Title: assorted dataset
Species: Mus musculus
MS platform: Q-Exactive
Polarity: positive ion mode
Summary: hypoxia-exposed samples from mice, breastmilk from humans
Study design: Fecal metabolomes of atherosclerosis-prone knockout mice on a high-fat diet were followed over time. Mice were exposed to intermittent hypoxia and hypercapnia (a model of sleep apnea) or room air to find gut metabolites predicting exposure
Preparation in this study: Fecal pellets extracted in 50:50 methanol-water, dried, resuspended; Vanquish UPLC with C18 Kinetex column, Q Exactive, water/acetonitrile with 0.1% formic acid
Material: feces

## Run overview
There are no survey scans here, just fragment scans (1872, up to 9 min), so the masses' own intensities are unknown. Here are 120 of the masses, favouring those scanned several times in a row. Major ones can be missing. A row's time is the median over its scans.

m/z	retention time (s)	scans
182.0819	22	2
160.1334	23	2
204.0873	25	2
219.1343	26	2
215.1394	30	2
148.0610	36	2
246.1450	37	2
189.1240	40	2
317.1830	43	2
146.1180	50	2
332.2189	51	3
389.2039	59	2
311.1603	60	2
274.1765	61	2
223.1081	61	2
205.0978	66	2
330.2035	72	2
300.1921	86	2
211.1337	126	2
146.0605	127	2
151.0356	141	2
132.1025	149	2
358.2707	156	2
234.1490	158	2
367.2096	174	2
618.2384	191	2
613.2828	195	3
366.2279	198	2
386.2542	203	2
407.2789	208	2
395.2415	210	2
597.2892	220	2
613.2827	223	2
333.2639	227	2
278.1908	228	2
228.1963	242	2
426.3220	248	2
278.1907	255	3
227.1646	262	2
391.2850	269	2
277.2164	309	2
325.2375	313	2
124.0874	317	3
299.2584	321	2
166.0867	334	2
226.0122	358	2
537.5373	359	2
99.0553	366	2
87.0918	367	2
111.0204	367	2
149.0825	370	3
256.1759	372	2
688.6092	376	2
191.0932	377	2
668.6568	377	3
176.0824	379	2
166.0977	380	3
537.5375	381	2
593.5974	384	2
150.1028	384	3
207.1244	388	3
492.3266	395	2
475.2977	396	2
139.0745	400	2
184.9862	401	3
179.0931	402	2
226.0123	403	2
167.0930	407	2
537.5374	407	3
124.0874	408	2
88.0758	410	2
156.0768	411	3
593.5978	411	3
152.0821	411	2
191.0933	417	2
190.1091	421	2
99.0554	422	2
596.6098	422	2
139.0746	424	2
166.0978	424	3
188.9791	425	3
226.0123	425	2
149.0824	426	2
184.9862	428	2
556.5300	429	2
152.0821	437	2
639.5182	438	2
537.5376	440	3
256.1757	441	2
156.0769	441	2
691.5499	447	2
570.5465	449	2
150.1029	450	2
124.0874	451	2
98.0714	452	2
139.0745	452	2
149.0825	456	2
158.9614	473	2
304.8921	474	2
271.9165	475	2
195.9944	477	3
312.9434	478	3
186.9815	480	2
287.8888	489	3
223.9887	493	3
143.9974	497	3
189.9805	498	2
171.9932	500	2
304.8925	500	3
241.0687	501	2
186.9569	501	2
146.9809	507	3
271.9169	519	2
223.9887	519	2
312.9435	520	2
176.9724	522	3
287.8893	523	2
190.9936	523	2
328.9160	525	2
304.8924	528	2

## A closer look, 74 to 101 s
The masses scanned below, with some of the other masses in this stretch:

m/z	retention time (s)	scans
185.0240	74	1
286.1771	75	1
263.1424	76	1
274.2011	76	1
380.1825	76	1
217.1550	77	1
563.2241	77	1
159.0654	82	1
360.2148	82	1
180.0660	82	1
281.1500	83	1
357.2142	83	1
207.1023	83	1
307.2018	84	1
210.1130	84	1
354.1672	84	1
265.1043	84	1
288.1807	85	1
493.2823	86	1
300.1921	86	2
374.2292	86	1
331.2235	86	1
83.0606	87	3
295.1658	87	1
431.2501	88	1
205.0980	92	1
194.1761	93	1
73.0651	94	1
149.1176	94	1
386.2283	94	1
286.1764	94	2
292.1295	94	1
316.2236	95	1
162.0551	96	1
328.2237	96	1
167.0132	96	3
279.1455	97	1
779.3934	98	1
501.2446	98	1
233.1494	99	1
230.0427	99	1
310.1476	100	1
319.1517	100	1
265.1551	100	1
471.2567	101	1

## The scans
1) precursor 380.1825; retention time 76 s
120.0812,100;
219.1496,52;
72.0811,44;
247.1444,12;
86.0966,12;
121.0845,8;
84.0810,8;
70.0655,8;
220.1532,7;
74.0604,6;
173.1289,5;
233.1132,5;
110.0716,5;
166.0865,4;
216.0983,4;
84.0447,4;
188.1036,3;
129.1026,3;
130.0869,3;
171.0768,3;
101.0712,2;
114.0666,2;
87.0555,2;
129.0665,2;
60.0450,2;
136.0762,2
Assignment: Tentatively Val-Phe-Asp, CC(C)C(N)C(=O)NC(Cc1ccccc1)C(=O)NC(CC(=O)O)C(=O)O or a related isomer (C18H25N3O6, [M+H]+). Class: Polypeptides.
Fragment ions: 247.1444 C14H19N2O2+; 233.1132 C9H17N2O5+; 219.1496 C13H19N2O+; 173.1289 C8H17N2O2+; 166.0865 C9H12NO2+; 120.0812 C8H10N+; 110.0716 C5H8N3+; 86.0966 C5H12N+; 84.0810 C5H10N+; 74.0604 C3H8NO+; 72.0811 C4H10N+; 70.0655 C4H8N+

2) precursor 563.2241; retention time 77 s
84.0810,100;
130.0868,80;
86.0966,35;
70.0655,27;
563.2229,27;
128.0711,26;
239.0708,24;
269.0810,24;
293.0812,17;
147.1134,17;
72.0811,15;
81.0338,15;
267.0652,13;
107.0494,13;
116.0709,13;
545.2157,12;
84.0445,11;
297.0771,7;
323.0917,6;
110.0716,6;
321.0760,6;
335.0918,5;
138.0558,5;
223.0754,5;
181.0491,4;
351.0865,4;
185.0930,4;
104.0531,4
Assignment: Ion C27H35N2O11+, likely [M+H]+ of C27H34N2O11; structure open.
Fragment ions: 563.2229 C27H35N2O11+ precursor; 545.2157 C27H33N2O10+ (H2O lost); 323.0917 C19H15O5+; 297.0771 C17H13O5+; 293.0812 C18H13O4+; 269.0810 C16H13O4+; 267.0652 C16H11O4+; 239.0708 C15H11O3+; 223.0754 C15H11O2+; 181.0491 C9H9O4+; 147.1134 C6H15N2O2+; 138.0558 C7H8NO2+; 130.0868 C6H12NO2+; 128.0711 C6H10NO2+; 116.0709 C5H10NO2+; 107.0494 C7H7O+; 86.0966 C5H12N+; 84.0810 C5H10N+; 84.0445 C4H6NO+; 81.0338 C5H5O+; 72.0811 C4H10N+; 70.0655 C4H8N+

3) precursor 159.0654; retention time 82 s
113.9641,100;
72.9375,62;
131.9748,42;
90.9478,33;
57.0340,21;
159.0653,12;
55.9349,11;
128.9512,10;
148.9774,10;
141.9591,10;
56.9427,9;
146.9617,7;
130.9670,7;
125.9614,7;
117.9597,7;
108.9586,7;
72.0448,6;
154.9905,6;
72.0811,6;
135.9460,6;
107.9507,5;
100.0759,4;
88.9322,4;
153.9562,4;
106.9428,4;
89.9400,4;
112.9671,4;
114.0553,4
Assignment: Tentative composition C7H11O4+. This scan alone may not settle the call. Much of the strong signal is not assigned to this ion.

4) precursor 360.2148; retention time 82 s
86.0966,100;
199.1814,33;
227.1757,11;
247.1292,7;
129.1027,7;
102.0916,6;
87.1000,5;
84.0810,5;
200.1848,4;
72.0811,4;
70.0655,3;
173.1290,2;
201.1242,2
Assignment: Ion C16H30N3O6+, likely [M+H]+ of C16H29N3O6; structure open.
Fragment ions: 247.1292 C10H19N2O5+; 227.1757 C12H23N2O2+; 199.1814 C11H23N2O+; 129.1027 C6H13N2O+; 102.0916 C5H12NO+; 86.0966 C5H12N+; 84.0810 C5H10N+
Candidates for C16H29N3O6 [M+H]+, with the chance of each: 11% Ile-Ile-Asp, CCC(C)C(N)C(=O)NC(C(=O)NC(CC(=O)O)C(=O)O)C(C)CC; 9% Ile-Leu-Asp, CCC(C)C(N)C(=O)NC(CC(C)C)C(=O)NC(CC(=O)O)C(=O)O; 8% Leu-Ile-Asp, CCC(C)C(NC(=O)C(N)CC(C)C)C(=O)NC(CC(=O)O)C(=O)O; 6% Leu-Leu-Asp, CC(C)CC(N)C(=O)NC(CC(C)C)C(=O)NC(CC(=O)O)C(=O)O; 66% other

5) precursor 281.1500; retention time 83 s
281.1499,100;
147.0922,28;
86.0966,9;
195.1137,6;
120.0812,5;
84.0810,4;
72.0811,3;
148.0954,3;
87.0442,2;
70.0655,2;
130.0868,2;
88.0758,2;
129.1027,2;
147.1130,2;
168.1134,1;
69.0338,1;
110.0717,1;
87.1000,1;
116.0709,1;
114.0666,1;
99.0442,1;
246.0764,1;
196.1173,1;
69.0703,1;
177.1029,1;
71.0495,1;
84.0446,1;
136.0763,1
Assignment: Tentative composition C14H21N2O4+.
Fragment ions: 281.1499 C14H21N2O4+ precursor; 195.1137 C10H15N2O2+ (C4H6O2 lost); 147.1130 C6H15N2O2+; 147.0922 C9H11N2+; 130.0868 C6H12NO2+; 129.1027 C6H13N2O+; 120.0812 C8H10N+; 88.0758 C4H10NO+; 87.0442 C4H7O2+; 86.0966 C5H12N+; 84.0810 C5H10N+; 72.0811 C4H10N+; 70.0655 C4H8N+

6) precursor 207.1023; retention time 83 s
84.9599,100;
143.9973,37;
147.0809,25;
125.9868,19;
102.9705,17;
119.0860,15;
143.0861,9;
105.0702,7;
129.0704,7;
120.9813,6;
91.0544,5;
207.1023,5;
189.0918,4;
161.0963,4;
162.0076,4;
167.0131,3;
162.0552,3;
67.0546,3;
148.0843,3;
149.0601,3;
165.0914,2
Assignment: Tentative composition C12H15O3+. Much of the strong signal is not assigned to this ion.

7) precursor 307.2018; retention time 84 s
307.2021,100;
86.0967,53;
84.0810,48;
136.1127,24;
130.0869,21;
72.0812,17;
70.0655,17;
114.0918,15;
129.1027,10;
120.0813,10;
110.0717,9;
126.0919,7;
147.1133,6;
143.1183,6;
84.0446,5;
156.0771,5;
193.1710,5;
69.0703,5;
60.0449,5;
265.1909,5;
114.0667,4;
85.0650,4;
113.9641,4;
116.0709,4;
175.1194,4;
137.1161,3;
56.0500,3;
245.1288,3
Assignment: Tentative composition C17H27N2O3+.
Fragment ions: 307.2021 C17H27N2O3+ precursor; 265.1909 C15H25N2O2+ (C2H2O lost); 245.1288 C14H17N2O2+; 193.1710 C12H21N2+; 147.1133 C6H15N2O2+; 143.1183 C7H15N2O+; 136.1127 C9H14N+; 130.0869 C6H12NO2+; 129.1027 C6H13N2O+; 126.0919 C7H12NO+; 120.0813 C8H10N+; 116.0709 C5H10NO2+; 114.0918 C6H12NO+; 86.0967 C5H12N+; 85.0650 C5H9O+; 84.0810 C5H10N+; 84.0446 C4H6NO+; 72.0812 C4H10N+; 70.0655 C4H8N+; 69.0703 C5H9+; 60.0449 C2H6NO+; 56.0500 C3H6N+
Candidates for C17H26N2O3 [M+H]+, with the chance of each: 10% CC(=O)NC(CCCCNCCCc1ccccc1)C(=O)O (in silico); 90% other

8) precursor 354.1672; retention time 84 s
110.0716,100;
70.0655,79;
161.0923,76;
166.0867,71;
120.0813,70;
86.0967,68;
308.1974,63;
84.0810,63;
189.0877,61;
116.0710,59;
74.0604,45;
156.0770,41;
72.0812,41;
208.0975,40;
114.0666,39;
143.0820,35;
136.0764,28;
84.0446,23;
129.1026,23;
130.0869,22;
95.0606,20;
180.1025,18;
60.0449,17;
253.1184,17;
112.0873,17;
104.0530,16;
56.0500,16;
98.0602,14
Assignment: Tentatively Phe-Thr-Ser, CC(O)C(NC(=O)C(N)Cc1ccccc1)C(=O)NC(CO)C(=O)O or a related isomer (C16H23N3O6, [M+H]+).
Fragment ions: 253.1184 C12H17N2O4+; 208.0975 C11H14NO3+; 189.0877 C7H13N2O4+; 180.1025 C10H14NO2+; 166.0867 C9H12NO2+; 161.0923 C6H13N2O3+; 156.0770 C6H10N3O2+; 143.0820 C6H11N2O2+; 136.0764 C8H10NO+; 130.0869 C6H12NO2+; 129.1026 C6H13N2O+; 120.0813 C8H10N+; 116.0710 C5H10NO2+; 114.0666 C4H8N3O+; 112.0873 C5H10N3+; 110.0716 C5H8N3+; 98.0602 C5H8NO+; 95.0606 C5H7N2+; 86.0967 C5H12N+; 84.0810 C5H10N+; 84.0446 C4H6NO+; 74.0604 C3H8NO+; 72.0812 C4H10N+; 70.0655 C4H8N+; 60.0449 C2H6NO+; 56.0500 C3H6N+

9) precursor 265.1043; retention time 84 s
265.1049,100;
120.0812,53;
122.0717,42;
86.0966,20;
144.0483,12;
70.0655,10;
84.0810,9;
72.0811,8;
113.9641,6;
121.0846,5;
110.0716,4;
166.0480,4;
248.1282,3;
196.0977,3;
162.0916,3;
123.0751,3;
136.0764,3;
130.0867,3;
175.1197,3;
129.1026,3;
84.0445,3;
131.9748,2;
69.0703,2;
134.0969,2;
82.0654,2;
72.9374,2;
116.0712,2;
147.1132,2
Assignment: Formula candidates: C10H13N6O3+ 0.68. The first would be C10H12N6O3 as [M+H]+. Assuming C10H13N6O3+: assigned product ions: 122.0717 C6H8N3+, 110.0716 C5H8N3+, 84.0810 C5H10N+, 84.0445 C4H6NO+, 82.0654 C5H8N+, 72.0811 C4H10N+, 70.0655 C4H8N+, 69.0703 C5H9+.

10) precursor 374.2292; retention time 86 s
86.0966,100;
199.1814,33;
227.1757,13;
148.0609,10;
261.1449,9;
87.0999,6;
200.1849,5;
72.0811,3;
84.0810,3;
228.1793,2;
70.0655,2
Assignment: Tentatively Ile-Ile-Glu, CCC(C)C(N)C(=O)NC(C(=O)NC(CCC(=O)O)C(=O)O)C(C)CC or a related isomer (C17H31N3O6, [M+H]+).
Fragment ions: 261.1449 C11H21N2O5+; 227.1757 C12H23N2O2+; 199.1814 C11H23N2O+; 148.0609 C5H10NO4+; 86.0966 C5H12N+
Candidates for C17H31N3O6 [M+H]+, with the chance of each: 17% Ile-Ile-Glu, CCC(C)C(N)C(=O)NC(C(=O)NC(CCC(=O)O)C(=O)O)C(C)CC; 10% Leu-Leu-Glu, CC(C)CC(N)C(=O)NC(CC(C)C)C(=O)NC(CCC(=O)O)C(=O)O; 7% Ile-Leu-Glu, CCC(C)C(N)C(=O)NC(CC(C)C)C(=O)NC(CCC(=O)O)C(=O)O; 5% Leu-Ile-Glu, CCC(C)C(NC(=O)C(N)CC(C)C)C(=O)NC(CCC(=O)O)C(=O)O; 61% other

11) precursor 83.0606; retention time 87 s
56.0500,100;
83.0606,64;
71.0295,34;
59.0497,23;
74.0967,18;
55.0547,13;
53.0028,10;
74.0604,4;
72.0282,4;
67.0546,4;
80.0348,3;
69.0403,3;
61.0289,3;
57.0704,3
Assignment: Ion C4H7N2+, likely [M+H]+ of C4H6N2; structure open.
Fragment ions: 83.0606 C4H7N2+ precursor; 56.0500 C3H6N+ (HCN lost)
Candidates for C4H6N2 [M+H]+, with the chance of each: 32% Fomepizole, Cc1cn[nH]c1; 6% 4-methylimidazole, Cc1cnc[nH]1; 62% other

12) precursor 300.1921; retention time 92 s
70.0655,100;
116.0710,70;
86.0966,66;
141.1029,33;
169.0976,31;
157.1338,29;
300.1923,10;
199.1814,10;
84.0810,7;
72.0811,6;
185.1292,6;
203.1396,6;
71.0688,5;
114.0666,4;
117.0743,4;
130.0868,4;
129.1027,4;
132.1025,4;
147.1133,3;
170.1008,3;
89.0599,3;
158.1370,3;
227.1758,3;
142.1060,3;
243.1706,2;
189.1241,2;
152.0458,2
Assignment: Ion C14H26N3O4+, likely [M+H]+ of C14H25N3O4; structure open.
Fragment ions: 300.1923 C14H26N3O4+ precursor; 203.1396 C9H19N2O3+ (C5H7NO lost); 199.1814 C11H23N2O+; 185.1292 C9H17N2O2+; 169.0976 C8H13N2O2+; 157.1338 C8H17N2O+; 141.1029 C7H13N2O+; 116.0710 C5H10NO2+; 114.0666 C4H8N3O+; 86.0966 C5H12N+; 84.0810 C5H10N+; 72.0811 C4H10N+; 70.0655 C4H8N+
Candidates for C14H25N3O4 [M+H]+, with the chance of each: 50% Ala-Ile-Pro, CCC(C)C(NC(=O)C(C)N)C(=O)N1CCCC1C(=O)O; 4% Ala-Leu-Pro, CC(C)CC(NC(=O)C(C)N)C(=O)N1CCCC1C(=O)O; 3% Leu-Ala-Pro, CC(C)CC(N)C(=O)NC(C)C(=O)N1CCCC1C(=O)O; 43% other

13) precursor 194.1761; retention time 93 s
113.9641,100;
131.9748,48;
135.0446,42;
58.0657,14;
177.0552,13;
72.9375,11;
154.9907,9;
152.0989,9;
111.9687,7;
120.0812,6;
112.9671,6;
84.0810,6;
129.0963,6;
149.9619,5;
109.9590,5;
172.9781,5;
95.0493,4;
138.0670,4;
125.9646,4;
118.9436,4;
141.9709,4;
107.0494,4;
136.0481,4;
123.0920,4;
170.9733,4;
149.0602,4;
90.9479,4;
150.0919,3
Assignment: Unknown.

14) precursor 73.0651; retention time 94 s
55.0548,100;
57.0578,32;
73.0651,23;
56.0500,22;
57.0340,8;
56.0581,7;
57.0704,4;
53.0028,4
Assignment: Ion C4H9O+, likely [M+H]+ of C4H8O; structure open. Class: Organooxygen compounds.
Fragment ions: 73.0651 C4H9O+ precursor; 57.0340 C3H5O+ (CH4 lost); 55.0548 C4H7+ (H2O lost)
Candidates for C4H8O [M+H]+, with the chance of each: 22% 2-methylpropanal, CC(C)C=O; 11% Butanone, CCC(C)=O; 67% other

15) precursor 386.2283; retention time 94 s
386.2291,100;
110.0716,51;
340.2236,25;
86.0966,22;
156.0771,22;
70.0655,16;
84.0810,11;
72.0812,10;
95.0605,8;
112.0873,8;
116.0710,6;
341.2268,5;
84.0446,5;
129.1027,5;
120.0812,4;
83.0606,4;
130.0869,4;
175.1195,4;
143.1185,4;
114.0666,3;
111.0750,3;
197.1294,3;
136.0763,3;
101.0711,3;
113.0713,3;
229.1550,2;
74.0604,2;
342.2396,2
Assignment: Tentative composition C18H32N3O6+.
Fragment ions: 386.2291 C18H32N3O6+ precursor; 342.2396 C17H32N3O4+ (CO2 lost); 340.2236 C17H30N3O4+ (CH2O2 lost); 229.1550 C11H21N2O3+; 197.1294 C10H17N2O2+; 156.0771 C6H10N3O2+; 143.1185 C7H15N2O+; 136.0763 C8H10NO+; 130.0869 C6H12NO2+; 129.1027 C6H13N2O+; 120.0812 C8H10N+; 116.0710 C5H10NO2+; 114.0666 C4H8N3O+; 113.0713 C5H9N2O+; 112.0873 C5H10N3+; 110.0716 C5H8N3+; 101.0711 C4H9N2O+; 95.0605 C5H7N2+; 86.0966 C5H12N+; 84.0810 C5H10N+; 84.0446 C4H6NO+; 83.0606 C4H7N2+; 74.0604 C3H8NO+; 72.0812 C4H10N+; 70.0655 C4H8N+

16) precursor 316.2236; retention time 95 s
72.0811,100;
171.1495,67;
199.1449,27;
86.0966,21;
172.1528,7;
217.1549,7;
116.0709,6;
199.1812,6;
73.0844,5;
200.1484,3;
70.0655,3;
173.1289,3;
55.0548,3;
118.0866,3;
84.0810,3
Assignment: [M+H]+ of C15H29N3O4; probably CC(C)C(N)C(=O)NC(C(=O)NC(C(=O)O)C(C)C)C(C)C or a near isomer.
Fragment ions: 217.1549 C10H21N2O3+ (C5H9NO lost); 199.1812 C11H23N2O+; 199.1449 C10H19N2O2+; 171.1495 C9H19N2O+; 116.0709 C5H10NO2+; 86.0966 C5H12N+; 72.0811 C4H10N+

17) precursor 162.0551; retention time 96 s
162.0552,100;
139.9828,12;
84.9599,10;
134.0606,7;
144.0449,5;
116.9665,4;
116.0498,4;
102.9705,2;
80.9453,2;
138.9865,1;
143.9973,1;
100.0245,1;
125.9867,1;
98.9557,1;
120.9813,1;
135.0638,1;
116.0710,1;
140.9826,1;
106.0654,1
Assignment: Ion C9H8NO2+, likely [M+H]+ of C9H7NO2; structure open.

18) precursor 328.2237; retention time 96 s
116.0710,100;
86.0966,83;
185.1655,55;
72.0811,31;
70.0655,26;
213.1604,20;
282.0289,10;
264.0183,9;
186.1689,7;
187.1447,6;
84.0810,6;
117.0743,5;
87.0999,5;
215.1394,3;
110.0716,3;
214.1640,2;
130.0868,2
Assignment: Ion C16H30N3O4+, likely [M+H]+ of C16H29N3O4; structure open. Class: Carboxylic acids and derivatives.
Fragment ions: 213.1604 C11H21N2O2+; 187.1447 C9H19N2O2+; 185.1655 C10H21N2O+; 116.0710 C5H10NO2+; 86.0966 C5H12N+; 84.0810 C5H10N+; 72.0811 C4H10N+; 70.0655 C4H8N+
Candidates for C16H29N3O4 [M+H]+, with the chance of each: 10% Ile-Val-Pro, CCC(C)C(N)C(=O)NC(C(=O)N1CCCC1C(=O)O)C(C)C; 8% Val-Ile-Pro, CCC(C)C(NC(=O)C(N)C(C)C)C(=O)N1CCCC1C(=O)O; 6% Leu-Val-Pro, CC(C)CC(N)C(=O)NC(C(=O)N1CCCC1C(=O)O)C(C)C; 4% Val-Leu-Pro, CC(C)CC(NC(=O)C(N)C(C)C)C(=O)N1CCCC1C(=O)O; 72% other

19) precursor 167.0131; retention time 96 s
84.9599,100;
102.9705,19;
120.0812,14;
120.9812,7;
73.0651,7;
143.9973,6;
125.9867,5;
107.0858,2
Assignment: Reads as calcium adduct ion (CaC5H7N2O2+).

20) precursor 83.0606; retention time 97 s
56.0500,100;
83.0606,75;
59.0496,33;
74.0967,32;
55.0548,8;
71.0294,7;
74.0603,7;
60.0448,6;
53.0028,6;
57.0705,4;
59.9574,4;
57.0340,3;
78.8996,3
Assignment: Tentatively Fomepizole, Cc1cn[nH]c1 (C4H6N2, [M+H]+).
Fragment ions: 83.0606 C4H7N2+ precursor; 56.0500 C3H6N+ (HCN lost)
Candidates for C4H6N2 [M+H]+, with the chance of each: 62% Fomepizole, Cc1cn[nH]c1; 6% 4-methylimidazole, Cc1cnc[nH]1; 32% other

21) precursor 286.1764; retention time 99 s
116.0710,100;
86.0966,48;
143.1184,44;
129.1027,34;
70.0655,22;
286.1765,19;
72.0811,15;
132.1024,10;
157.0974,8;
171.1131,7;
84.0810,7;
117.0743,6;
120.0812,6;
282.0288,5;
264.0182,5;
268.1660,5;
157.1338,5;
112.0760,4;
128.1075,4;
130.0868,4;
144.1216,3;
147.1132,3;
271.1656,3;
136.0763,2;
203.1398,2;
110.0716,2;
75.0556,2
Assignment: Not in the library, but it fragments like Leucylproline (CC(C)CC(N)C(=O)N1CCCC1C(=O)O) offset by +57.0215 = +C2H3NO. Formula C13H23N3O4, [M+H]+. The scaffold is a hypothesis.
Fragment ions: 286.1765 C13H24N3O4+ precursor; 147.1132 C6H15N2O2+; 143.1184 C7H15N2O+; 132.1024 C6H14NO2+; 130.0868 C6H12NO2+; 129.1027 C6H13N2O+; 120.0812 C8H10N+; 116.0710 C5H10NO2+; 112.0760 C6H10NO+; 110.0716 C5H8N3+; 86.0966 C5H12N+; 84.0810 C5H10N+; 72.0811 C4H10N+; 70.0655 C4H8N+

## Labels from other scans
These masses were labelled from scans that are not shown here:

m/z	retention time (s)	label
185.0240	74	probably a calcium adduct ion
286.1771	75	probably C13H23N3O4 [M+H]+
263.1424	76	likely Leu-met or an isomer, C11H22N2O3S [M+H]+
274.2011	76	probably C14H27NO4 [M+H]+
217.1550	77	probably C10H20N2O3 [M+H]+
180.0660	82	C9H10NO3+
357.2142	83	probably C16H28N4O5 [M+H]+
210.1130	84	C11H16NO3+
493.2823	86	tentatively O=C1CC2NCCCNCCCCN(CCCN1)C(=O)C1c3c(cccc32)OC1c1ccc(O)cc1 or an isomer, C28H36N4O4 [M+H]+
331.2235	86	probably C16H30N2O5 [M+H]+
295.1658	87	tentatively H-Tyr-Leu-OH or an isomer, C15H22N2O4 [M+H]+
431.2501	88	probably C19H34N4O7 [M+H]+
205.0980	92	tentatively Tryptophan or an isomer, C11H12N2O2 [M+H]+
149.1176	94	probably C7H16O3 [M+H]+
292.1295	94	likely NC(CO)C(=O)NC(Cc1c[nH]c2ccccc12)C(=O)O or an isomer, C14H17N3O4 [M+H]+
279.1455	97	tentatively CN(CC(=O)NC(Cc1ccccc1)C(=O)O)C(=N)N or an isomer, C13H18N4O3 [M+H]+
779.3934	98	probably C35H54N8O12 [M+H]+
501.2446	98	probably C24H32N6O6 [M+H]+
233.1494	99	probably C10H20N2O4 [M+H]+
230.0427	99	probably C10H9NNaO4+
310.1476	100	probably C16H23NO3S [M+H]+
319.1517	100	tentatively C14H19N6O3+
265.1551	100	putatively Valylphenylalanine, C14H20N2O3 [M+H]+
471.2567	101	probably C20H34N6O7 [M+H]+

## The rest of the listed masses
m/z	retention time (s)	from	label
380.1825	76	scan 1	tentatively Val-Phe-Asp or an isomer, C18H25N3O6 [M+H]+
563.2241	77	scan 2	probably C27H34N2O11 [M+H]+
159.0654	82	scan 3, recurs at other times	tentatively C7H11O4+ (the spectrum may be mixed) (perhaps background, or a peak's tail)
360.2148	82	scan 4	probably C16H29N3O6 [M+H]+
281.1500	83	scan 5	tentatively C14H21N2O4+
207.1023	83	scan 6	tentatively C12H15O3+ (the spectrum may be mixed)
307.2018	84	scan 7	tentatively C17H27N2O3+
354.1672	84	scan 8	tentatively Phe-Thr-Ser or an isomer, C16H23N3O6 [M+H]+
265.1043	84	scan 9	unknown
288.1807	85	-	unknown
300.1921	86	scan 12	probably C14H25N3O4 [M+H]+
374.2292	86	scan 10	tentatively Ile-Ile-Glu or an isomer, C17H31N3O6 [M+H]+
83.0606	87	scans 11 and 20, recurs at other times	tentatively Fomepizole, C4H6N2 [M+H]+ (perhaps background, or a peak's tail)
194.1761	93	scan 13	unknown
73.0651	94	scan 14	probably C4H8O [M+H]+
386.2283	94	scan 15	tentatively C18H32N3O6+
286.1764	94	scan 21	probably C13H23N3O4 [M+H]+
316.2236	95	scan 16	likely CC(C)C(N)C(=O)NC(C(=O)NC(C(=O)O)C(C)C)C(C)C or an isomer, C15H29N3O4 [M+H]+
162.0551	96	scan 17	probably C9H7NO2 [M+H]+
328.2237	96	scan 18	probably C16H29N3O4 [M+H]+
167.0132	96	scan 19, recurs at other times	probably a calcium adduct ion (perhaps background, or a peak's tail)